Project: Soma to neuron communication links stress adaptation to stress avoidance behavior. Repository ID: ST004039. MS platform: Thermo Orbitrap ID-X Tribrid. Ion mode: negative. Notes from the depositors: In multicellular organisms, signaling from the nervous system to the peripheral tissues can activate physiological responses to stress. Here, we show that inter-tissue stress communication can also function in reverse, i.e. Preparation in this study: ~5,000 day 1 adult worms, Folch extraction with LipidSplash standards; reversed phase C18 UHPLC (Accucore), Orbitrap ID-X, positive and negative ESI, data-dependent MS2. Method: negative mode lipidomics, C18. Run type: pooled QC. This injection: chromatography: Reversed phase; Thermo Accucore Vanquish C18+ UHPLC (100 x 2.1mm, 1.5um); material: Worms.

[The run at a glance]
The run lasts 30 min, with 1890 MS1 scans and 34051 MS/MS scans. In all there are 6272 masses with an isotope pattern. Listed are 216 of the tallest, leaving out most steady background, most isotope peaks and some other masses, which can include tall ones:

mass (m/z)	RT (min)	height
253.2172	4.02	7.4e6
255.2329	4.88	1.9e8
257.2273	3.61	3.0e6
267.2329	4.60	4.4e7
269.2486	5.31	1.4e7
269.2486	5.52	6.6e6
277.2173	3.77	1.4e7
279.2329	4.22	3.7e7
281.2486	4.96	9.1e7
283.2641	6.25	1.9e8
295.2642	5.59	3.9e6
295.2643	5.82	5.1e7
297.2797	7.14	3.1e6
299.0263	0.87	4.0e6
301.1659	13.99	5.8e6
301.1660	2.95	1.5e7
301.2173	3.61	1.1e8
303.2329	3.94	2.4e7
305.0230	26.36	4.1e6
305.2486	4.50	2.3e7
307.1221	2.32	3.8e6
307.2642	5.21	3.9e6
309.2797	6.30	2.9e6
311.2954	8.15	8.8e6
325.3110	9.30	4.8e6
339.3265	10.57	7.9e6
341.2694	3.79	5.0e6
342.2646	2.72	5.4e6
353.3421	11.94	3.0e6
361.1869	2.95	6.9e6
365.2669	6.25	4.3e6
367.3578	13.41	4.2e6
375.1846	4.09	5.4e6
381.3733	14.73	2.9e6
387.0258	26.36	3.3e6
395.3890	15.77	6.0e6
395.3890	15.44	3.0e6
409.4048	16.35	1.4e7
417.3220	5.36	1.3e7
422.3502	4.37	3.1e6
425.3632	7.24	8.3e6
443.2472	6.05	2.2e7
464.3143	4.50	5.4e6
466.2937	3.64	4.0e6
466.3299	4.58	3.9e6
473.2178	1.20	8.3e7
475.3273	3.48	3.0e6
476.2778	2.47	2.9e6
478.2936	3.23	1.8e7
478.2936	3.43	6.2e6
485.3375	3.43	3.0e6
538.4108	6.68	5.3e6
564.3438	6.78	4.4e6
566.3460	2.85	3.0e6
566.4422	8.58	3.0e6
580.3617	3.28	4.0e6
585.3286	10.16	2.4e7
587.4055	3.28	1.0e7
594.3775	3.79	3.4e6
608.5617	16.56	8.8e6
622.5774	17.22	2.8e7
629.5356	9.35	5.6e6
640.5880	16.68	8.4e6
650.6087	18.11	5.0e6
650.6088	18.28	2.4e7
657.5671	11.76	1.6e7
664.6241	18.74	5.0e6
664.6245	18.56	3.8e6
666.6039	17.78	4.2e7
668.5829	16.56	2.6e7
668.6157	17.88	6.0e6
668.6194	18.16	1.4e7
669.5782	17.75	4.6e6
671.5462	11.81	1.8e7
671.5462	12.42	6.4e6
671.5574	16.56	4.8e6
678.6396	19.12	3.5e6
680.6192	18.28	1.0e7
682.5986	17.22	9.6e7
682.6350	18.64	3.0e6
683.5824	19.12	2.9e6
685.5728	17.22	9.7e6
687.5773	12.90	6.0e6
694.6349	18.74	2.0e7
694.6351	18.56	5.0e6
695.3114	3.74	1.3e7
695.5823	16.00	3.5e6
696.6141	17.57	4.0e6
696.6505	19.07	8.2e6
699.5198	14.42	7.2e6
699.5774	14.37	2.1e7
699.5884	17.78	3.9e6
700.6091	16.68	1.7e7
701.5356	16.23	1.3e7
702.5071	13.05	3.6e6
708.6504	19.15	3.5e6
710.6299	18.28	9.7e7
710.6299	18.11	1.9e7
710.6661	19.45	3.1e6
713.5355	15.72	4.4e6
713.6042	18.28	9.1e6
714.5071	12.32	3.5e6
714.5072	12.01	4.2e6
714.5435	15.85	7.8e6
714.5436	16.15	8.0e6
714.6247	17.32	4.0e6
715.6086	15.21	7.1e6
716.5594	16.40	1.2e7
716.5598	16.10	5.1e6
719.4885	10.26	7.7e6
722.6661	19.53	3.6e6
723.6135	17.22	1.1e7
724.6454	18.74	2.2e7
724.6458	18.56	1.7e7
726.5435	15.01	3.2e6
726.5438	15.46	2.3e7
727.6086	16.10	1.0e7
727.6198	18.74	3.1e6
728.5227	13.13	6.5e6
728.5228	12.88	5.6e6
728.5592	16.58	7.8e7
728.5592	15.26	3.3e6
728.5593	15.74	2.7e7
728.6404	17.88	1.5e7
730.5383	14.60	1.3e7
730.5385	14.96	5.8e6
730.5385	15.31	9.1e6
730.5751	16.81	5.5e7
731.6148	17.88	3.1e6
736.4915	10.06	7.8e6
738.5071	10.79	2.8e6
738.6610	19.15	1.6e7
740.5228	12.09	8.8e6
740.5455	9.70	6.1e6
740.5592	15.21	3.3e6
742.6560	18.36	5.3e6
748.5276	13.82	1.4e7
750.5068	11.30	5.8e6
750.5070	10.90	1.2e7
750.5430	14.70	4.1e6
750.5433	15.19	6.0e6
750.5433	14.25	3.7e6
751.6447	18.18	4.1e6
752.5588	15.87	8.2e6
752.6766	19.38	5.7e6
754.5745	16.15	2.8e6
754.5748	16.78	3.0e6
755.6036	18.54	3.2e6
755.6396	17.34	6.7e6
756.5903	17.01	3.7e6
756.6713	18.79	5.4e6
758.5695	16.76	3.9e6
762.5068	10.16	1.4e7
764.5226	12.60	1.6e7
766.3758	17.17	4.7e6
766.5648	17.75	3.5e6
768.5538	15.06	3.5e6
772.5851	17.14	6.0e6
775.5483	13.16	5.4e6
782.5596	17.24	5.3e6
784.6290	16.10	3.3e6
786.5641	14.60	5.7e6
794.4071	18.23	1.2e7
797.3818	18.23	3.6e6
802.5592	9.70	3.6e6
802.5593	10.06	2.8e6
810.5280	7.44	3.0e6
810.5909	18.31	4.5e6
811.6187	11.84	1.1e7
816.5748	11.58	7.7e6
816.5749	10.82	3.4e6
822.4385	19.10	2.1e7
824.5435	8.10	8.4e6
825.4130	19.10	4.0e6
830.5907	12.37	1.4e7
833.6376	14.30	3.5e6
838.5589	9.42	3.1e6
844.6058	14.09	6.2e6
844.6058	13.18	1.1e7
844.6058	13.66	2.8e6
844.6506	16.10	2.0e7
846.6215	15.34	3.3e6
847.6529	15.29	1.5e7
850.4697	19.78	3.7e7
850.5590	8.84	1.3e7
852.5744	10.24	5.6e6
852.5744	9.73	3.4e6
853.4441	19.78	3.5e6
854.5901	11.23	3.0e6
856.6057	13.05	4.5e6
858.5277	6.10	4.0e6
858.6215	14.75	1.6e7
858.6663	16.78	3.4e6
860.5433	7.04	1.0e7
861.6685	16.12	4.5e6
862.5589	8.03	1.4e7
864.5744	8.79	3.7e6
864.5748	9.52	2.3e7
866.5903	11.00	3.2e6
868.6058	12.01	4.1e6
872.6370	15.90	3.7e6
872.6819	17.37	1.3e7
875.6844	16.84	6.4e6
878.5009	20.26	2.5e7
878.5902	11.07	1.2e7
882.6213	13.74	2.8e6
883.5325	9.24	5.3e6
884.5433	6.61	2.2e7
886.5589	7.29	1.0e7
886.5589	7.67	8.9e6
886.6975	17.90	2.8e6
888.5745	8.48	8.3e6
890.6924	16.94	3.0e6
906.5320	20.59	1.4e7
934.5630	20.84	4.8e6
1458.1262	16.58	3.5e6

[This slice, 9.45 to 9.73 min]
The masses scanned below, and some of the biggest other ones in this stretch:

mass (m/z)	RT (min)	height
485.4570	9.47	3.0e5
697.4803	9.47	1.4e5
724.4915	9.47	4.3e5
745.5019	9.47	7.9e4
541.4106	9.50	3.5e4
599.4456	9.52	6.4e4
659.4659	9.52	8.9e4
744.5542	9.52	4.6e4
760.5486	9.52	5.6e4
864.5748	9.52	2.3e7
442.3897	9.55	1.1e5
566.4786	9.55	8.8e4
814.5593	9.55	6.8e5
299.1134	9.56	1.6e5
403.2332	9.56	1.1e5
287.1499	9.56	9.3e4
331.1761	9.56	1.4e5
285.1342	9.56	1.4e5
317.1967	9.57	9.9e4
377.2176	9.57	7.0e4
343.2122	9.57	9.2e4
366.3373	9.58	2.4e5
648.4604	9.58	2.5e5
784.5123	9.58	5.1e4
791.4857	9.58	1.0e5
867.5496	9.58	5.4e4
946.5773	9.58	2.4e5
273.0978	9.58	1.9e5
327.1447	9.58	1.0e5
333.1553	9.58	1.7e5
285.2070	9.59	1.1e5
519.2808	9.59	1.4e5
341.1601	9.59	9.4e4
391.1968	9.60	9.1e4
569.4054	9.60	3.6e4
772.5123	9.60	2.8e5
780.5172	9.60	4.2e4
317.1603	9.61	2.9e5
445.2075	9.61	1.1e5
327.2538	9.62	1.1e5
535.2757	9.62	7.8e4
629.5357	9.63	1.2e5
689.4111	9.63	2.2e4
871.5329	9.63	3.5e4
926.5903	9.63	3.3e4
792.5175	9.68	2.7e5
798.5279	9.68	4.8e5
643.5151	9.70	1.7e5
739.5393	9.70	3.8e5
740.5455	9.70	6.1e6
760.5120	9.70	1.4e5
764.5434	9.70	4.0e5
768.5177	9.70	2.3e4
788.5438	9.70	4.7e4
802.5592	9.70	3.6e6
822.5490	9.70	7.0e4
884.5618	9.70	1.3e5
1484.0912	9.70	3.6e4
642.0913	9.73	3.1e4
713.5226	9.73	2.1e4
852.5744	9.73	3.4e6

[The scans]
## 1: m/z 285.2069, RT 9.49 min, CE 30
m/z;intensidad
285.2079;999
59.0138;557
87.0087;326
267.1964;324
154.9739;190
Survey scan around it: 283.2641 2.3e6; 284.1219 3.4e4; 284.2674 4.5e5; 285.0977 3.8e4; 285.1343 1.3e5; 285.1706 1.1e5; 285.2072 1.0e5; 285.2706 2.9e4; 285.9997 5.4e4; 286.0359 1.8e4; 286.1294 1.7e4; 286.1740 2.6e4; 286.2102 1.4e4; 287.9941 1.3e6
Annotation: The ion is C16H29O4-. Confidence 1.00.
Annotated peaks:
- 285.2079 C16H29O4- (precursor)
- 267.1964 C16H27O3- (H2O lost)
- 87.0087 C3H3O3-
- 59.0138 C2H3O2-

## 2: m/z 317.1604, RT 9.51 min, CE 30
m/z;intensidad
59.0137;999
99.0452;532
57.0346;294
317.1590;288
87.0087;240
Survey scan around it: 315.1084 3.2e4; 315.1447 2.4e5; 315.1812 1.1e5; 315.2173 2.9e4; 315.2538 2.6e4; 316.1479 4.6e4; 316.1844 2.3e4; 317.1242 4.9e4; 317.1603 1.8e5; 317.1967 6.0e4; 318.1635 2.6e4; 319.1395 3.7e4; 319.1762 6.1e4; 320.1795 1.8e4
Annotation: The ion is C15H25O7-. Confidence 0.94.
Annotated peaks:
- 317.1590 C15H25O7- (precursor)
- 99.0452 C5H7O2-
- 87.0087 C3H3O3-
- 59.0137 C2H3O2-
- 57.0346 C3H5O-

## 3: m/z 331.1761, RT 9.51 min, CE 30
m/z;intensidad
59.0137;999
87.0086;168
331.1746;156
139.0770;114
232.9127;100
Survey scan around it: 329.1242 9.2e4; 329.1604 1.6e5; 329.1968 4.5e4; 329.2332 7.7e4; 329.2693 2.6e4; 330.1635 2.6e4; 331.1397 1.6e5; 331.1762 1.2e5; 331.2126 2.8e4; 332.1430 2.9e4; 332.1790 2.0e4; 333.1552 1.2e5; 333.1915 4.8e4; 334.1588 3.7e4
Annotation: The ion is C16H27O7-. Confidence 0.96.
Annotated peaks:
- 331.1746 C16H27O7- (precursor)
- 139.0770 C8H11O2-
- 87.0086 C3H3O3-
- 59.0137 C2H3O2-

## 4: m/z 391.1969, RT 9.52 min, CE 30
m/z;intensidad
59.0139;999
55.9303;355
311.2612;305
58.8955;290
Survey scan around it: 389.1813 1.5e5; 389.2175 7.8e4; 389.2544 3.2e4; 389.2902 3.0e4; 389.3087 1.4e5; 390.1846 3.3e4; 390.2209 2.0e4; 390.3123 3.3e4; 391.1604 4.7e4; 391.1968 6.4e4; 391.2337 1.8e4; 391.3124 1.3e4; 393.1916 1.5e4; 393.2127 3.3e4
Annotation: Best ion formula, uncertain: C18H31O9-. Confidence 0.61. The spectrum may be mixed.
Annotated peaks:
- 59.0139 C2H3O2-

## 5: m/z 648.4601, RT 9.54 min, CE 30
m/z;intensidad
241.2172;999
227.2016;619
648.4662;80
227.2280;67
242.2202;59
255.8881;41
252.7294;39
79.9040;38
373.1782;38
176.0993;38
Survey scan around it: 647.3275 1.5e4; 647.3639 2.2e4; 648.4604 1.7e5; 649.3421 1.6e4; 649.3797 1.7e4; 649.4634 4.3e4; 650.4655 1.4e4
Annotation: C34H67NO8P-; most likely C34H68NO8P as [M-H]-. No structure assigned. Confidence 0.99. Likely class: Glycerophospholipids.
Annotated peaks:
- 648.4662 C34H67NO8P- (precursor)
- 241.2172 C15H29O2-
- 227.2016 C14H27O2-

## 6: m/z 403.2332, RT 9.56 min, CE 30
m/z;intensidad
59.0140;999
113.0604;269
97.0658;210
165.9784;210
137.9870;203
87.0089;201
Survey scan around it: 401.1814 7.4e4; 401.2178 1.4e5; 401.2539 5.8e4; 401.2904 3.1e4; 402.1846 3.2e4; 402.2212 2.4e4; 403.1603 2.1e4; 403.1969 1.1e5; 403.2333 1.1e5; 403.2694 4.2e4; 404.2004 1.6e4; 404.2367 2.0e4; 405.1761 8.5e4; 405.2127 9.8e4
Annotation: The ion is C20H35O8-. Confidence 0.98.
Annotated peaks:
- 113.0604 C6H9O2-
- 97.0658 C6H9O-
- 87.0089 C3H3O3-
- 59.0140 C2H3O2-

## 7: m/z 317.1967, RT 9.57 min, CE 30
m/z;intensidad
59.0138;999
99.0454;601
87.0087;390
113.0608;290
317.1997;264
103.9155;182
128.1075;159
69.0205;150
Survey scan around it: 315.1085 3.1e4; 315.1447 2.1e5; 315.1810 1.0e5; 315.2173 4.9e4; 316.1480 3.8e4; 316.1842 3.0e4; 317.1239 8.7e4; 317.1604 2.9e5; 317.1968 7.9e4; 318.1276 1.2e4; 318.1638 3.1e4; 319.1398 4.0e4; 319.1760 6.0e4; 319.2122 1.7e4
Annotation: The ion is C16H29O6-. Confidence 0.98.
Annotated peaks:
- 317.1997 C16H29O6- (precursor)
- 113.0608 C6H9O2-
- 99.0454 C5H7O2-
- 87.0087 C3H3O3-
- 59.0138 C2H3O2-

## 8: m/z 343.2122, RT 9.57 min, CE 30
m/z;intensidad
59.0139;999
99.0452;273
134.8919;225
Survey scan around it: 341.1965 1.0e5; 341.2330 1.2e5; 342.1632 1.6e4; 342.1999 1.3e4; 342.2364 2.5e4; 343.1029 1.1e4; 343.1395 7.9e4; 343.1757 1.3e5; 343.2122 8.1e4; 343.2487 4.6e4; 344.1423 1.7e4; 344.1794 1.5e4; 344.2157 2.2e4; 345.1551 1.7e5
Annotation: The ion is C18H31O6-. Confidence 0.98.
Annotated peaks:
- 99.0452 C5H7O2-
- 59.0139 C2H3O2-

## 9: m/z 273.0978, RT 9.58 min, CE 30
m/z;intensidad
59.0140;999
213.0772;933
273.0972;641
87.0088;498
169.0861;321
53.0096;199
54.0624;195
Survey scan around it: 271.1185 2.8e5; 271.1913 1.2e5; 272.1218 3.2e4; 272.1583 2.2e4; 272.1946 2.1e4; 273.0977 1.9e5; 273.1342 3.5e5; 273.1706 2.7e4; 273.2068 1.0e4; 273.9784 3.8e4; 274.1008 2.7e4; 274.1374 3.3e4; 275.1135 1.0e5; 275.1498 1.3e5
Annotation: The ion is C12H17O7-. Confidence 0.99.
Annotated peaks:
- 273.0972 C12H17O7- (precursor)
- 213.0772 C10H13O5- (C2H4O2 lost)
- 169.0861 C9H13O3-
- 87.0088 C3H3O3-
- 59.0140 C2H3O2-

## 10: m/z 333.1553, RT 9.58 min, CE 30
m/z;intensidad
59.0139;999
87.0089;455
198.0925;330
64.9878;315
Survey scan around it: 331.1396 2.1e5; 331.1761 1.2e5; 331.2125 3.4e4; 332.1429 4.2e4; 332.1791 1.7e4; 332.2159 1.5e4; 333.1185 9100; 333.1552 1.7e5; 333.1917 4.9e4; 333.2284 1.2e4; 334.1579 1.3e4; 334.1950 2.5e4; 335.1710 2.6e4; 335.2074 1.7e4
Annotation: Best ion formula, uncertain: C15H25O8-. Confidence 0.83.
Annotated peaks:
- 87.0089 C3H3O3-
- 59.0139 C2H3O2-

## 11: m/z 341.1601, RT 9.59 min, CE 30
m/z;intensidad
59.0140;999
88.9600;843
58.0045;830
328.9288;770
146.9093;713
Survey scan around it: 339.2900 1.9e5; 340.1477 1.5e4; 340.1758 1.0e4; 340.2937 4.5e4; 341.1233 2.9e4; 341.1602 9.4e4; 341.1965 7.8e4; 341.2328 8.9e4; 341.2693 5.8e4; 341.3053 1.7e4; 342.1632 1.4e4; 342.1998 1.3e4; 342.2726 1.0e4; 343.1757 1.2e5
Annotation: Best ion formula, uncertain: C17H25O7-. The spectrum may be mixed.

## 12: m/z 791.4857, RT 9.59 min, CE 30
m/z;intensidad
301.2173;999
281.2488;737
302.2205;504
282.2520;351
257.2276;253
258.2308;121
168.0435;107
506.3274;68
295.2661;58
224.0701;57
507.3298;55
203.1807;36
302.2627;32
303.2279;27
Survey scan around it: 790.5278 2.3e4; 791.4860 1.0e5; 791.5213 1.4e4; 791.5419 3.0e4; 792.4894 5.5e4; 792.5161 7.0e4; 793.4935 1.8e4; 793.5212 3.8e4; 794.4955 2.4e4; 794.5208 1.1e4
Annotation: Best ion formula, uncertain: C44H72O10P-.
Annotated peaks:
- 301.2173 C20H29O2-
- 281.2488 C18H33O2-
- 257.2276 C19H29-
- 168.0435 C8H8O4-•

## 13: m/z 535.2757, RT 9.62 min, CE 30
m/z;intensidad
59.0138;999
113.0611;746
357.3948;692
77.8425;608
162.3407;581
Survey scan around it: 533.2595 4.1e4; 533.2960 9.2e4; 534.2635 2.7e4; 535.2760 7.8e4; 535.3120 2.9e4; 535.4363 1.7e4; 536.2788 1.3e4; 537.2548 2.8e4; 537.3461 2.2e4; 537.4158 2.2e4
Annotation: Best ion formula, uncertain: C25H43O12-. This ion alone may not settle the call. Much of the strong signal is not assigned to this ion.

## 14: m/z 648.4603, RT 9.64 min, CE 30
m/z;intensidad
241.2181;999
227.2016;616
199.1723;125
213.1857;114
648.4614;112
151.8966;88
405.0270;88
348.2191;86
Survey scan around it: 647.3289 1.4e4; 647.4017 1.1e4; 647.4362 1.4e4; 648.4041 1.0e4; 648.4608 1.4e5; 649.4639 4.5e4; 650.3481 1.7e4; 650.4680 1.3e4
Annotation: Tentatively the lipid PE 29:0 (C34H68NO8P, [M-H]-). Confidence 0.64.
Annotated peaks:
- 648.4614 C34H67NO8P- (precursor)
- 241.2181 C15H29O2-
- 227.2016 C14H27O2-
- 213.1857 C13H25O2-

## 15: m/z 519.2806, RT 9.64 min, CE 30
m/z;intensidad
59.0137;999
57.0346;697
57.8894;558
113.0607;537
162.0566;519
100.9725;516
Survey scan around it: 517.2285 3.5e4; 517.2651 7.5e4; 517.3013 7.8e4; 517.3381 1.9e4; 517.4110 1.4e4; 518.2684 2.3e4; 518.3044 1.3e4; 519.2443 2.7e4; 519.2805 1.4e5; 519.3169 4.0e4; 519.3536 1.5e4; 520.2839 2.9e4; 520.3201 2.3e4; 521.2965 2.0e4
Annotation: Best ion formula, uncertain: C25H43O11-. A better scan would help confirm this. Confidence 0.71.
Annotated peaks:
- 113.0607 C6H9O2-
- 59.0137 C2H3O2-
- 57.0346 C3H5O-

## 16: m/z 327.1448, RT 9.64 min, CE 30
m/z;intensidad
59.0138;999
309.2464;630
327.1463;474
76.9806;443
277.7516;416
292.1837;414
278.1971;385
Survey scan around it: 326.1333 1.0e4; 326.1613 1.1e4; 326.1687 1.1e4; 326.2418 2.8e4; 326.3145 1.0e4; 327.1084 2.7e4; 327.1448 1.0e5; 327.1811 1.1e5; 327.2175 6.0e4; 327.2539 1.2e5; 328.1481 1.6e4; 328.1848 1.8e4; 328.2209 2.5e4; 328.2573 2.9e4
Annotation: Best ion formula, uncertain: C16H23O7-. A better scan would help confirm this. The spectrum may be mixed.

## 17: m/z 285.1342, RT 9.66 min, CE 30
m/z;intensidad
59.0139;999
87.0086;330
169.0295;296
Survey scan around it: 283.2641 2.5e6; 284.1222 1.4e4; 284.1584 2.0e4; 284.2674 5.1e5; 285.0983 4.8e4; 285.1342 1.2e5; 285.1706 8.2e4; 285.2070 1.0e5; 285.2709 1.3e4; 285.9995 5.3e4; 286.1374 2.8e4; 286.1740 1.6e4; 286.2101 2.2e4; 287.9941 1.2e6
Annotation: C14H21O6-; most likely C14H22O6 as [M-H]-. No structure assigned. Confidence 0.74. The spectrum may be mixed.
Annotated peaks:
- 87.0086 C3H3O3-
- 59.0139 C2H3O2-

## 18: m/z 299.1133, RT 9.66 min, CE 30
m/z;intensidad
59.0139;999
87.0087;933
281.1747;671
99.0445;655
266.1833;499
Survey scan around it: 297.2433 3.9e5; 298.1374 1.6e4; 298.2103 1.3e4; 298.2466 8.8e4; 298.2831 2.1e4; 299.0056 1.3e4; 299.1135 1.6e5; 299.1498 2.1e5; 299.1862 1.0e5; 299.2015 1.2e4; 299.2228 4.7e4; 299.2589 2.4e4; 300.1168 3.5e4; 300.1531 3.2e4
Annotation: The ion is C14H19O7-. Confidence 0.91.
Annotated peaks:
- 99.0445 C5H7O2-
- 87.0087 C3H3O3-
- 59.0139 C2H3O2-

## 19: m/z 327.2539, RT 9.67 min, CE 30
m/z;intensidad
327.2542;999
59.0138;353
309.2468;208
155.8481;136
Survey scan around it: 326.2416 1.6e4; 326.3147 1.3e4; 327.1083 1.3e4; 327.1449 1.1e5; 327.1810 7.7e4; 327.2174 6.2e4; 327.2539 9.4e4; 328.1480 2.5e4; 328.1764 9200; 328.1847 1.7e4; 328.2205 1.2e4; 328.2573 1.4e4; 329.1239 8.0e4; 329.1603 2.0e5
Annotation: The ion is C19H35O4-. Confidence 0.96.
Annotated peaks:
- 327.2542 C19H35O4- (precursor)
- 59.0138 C2H3O2-

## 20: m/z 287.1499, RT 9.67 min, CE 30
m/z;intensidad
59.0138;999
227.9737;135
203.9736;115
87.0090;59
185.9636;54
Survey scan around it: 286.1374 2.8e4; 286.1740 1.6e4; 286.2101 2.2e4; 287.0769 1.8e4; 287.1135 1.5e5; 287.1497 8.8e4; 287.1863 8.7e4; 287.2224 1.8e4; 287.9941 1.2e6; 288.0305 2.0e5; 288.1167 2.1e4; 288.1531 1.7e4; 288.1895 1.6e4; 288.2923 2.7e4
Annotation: Best ion formula, uncertain: C14H23O6-. Confidence 0.57. The spectrum may be mixed.
Annotated peaks:
- 87.0090 C3H3O3-
- 59.0138 C2H3O2-

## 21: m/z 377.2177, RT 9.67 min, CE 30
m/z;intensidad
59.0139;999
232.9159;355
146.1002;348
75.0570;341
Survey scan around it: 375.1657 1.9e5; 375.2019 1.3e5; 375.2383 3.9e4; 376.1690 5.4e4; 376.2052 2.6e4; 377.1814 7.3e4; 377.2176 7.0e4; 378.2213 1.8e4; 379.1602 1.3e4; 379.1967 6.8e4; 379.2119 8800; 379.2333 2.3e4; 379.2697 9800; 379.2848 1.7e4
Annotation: Best ion formula, uncertain: C18H33O8-. A better scan would help confirm this. Much of the strong signal is not assigned to this ion. The spectrum may be mixed.

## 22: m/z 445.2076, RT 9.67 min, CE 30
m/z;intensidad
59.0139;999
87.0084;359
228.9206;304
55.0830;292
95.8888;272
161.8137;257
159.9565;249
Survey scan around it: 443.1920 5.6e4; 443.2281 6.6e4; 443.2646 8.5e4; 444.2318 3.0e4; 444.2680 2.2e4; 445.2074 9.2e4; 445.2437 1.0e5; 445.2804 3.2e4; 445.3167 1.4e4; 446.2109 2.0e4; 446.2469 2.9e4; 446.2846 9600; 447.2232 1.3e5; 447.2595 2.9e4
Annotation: Best ion formula, uncertain: C21H33O10-. A better scan would help confirm this. Much of the strong signal is not assigned to this ion. The spectrum may be mixed.

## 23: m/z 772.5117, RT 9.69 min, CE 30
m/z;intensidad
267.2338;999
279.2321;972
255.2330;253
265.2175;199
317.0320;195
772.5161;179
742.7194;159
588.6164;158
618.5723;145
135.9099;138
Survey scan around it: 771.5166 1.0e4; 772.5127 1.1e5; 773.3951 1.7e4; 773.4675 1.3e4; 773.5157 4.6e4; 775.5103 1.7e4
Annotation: Best ion formula, uncertain: C41H75NO10P-.
Annotated peaks:
- 772.5161 C41H75NO10P- (precursor)
- 279.2321 C18H31O2-
- 267.2338 C17H31O2-
- 265.2175 C17H29O2-
- 255.2330 C16H31O2-

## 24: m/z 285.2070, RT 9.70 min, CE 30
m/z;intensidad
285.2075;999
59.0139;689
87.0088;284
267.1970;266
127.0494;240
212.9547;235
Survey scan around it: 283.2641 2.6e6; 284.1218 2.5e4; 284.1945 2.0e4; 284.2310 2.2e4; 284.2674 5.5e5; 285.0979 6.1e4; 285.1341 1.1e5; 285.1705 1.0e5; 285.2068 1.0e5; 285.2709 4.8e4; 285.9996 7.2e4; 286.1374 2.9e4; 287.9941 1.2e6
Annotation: C16H29O4-; most likely C16H30O4 as [M-H]-. No structure assigned. Confidence 0.72. The spectrum may be mixed.
Annotated peaks:
- 285.2075 C16H29O4- (precursor)
- 267.1970 C16H27O3- (H2O lost)
- 87.0088 C3H3O3-
- 59.0139 C2H3O2-

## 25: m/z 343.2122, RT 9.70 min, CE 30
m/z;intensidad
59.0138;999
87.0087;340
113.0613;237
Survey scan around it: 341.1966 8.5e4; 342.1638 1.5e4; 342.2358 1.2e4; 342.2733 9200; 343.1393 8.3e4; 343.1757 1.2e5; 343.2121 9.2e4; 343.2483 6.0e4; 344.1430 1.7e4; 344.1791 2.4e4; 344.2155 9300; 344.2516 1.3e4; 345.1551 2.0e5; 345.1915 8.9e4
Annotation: The ion is C18H31O6-. Confidence 0.99.
Annotated peaks:
- 113.0613 C6H9O2-
- 87.0087 C3H3O3-
- 59.0138 C2H3O2-

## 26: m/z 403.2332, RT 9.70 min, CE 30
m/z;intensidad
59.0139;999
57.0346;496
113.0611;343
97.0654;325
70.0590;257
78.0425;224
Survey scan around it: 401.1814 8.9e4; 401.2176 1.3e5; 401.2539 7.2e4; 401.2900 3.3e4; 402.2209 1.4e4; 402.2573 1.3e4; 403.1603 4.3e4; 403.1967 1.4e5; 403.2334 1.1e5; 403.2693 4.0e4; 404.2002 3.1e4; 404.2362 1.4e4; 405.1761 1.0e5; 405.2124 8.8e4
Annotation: The ion is C20H35O8-. Confidence 0.98.
Annotated peaks:
- 113.0611 C6H9O2-
- 97.0654 C6H9O-
- 59.0139 C2H3O2-
- 57.0346 C3H5O-

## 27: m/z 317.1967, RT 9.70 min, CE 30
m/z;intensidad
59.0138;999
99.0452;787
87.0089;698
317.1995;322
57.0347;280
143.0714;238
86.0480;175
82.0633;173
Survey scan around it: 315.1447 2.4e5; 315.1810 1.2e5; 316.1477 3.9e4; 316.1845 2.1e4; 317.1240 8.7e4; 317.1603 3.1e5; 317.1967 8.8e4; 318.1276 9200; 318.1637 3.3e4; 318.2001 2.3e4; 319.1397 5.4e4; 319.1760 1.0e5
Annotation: The ion is C16H29O6-. Confidence 0.98.
Annotated peaks:
- 317.1995 C16H29O6- (precursor)
- 143.0714 C7H11O3-
- 99.0452 C5H7O2-
- 87.0089 C3H3O3-
- 59.0138 C2H3O2-
- 57.0347 C3H5O-

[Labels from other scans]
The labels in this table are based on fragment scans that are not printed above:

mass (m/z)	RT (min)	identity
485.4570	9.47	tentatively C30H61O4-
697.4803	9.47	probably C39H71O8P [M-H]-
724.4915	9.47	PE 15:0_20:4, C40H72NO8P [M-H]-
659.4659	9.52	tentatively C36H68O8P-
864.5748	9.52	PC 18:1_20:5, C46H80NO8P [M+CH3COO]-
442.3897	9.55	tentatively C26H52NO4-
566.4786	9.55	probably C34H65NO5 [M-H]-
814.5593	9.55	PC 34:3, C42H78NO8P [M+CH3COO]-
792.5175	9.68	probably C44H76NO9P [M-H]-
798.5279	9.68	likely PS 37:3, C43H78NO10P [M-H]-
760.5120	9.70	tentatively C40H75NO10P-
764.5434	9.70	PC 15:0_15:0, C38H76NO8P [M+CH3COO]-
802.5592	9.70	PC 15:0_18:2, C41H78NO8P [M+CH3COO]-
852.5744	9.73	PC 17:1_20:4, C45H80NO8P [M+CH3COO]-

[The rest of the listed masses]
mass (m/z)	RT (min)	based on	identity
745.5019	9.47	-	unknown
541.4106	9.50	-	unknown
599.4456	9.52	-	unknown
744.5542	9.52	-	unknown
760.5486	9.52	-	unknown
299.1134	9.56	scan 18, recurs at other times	C14H19O7- (perhaps background, or a peak's tail)
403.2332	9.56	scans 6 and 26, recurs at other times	C20H35O8- (perhaps background, or a peak's tail)
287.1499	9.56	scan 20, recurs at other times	tentatively C14H23O6- (the spectrum may be mixed) (perhaps background, or a peak's tail)
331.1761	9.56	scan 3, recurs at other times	C16H27O7- (perhaps background, or a peak's tail)
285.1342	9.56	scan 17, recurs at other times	probably C14H22O6 [M-H]- (the spectrum may be mixed) (perhaps background, or a peak's tail)
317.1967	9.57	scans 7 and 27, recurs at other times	C16H29O6- (perhaps background, or a peak's tail)
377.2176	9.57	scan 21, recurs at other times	tentatively C18H33O8- (the spectrum may be mixed) (perhaps background, or a peak's tail)
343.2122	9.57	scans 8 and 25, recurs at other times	C18H31O6- (perhaps background, or a peak's tail)
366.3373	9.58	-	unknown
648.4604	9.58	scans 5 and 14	tentatively PE 29:0, C34H68NO8P [M-H]-
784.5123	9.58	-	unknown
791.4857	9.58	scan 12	tentatively C44H72O10P-
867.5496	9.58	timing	probably [M+NO3]- of the molecule that gives 864.5748 (PC 18:1_20:5)
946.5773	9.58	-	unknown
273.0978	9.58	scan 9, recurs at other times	C12H17O7- (perhaps background, or a peak's tail)
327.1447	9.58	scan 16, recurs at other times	tentatively C16H23O7- (the spectrum may be mixed) (perhaps background, or a peak's tail)
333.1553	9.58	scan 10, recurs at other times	tentatively C15H25O8- (perhaps background, or a peak's tail)
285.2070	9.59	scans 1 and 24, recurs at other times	probably C16H30O4 [M-H]- (the spectrum may be mixed) (perhaps background, or a peak's tail)
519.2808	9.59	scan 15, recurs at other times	tentatively C25H43O11- (perhaps background, or a peak's tail)
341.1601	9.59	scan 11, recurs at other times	tentatively C17H25O7- (the spectrum may be mixed) (perhaps background, or a peak's tail)
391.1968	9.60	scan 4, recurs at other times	tentatively C18H31O9- (the spectrum may be mixed) (perhaps background, or a peak's tail)
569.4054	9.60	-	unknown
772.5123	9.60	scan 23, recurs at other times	tentatively C41H75NO10P- (perhaps background, or a peak's tail)
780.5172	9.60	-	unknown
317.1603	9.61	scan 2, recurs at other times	C15H25O7- (perhaps background, or a peak's tail)
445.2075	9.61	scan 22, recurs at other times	tentatively C21H33O10- (the spectrum may be mixed) (perhaps background, or a peak's tail)
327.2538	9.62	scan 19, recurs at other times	C19H35O4- (perhaps background, or a peak's tail)
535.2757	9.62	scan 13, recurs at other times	tentatively C25H43O12- (the spectrum may be mixed) (perhaps background, or a peak's tail)
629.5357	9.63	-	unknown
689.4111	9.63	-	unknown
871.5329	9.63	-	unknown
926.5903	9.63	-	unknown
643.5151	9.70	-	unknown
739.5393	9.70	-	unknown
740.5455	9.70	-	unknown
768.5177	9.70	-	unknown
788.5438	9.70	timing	probably [M+HCOO]- of the molecule that gives 802.5592 (PC 15:0_18:2)
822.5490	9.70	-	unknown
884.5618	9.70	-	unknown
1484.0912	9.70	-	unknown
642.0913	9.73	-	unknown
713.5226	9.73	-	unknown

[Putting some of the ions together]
- At 9.52 min, 2 masses probably come from one molecule, PC 18:1_20:5 (C46H80NO8P): 864.5748 [M+CH3COO]- and 867.5496 [M+NO3]-.
- At 9.70 min, 2 masses probably come from one molecule, PC 15:0_18:2 (C41H78NO8P): 802.5592 [M+CH3COO]- and 788.5438 [M+HCOO]-.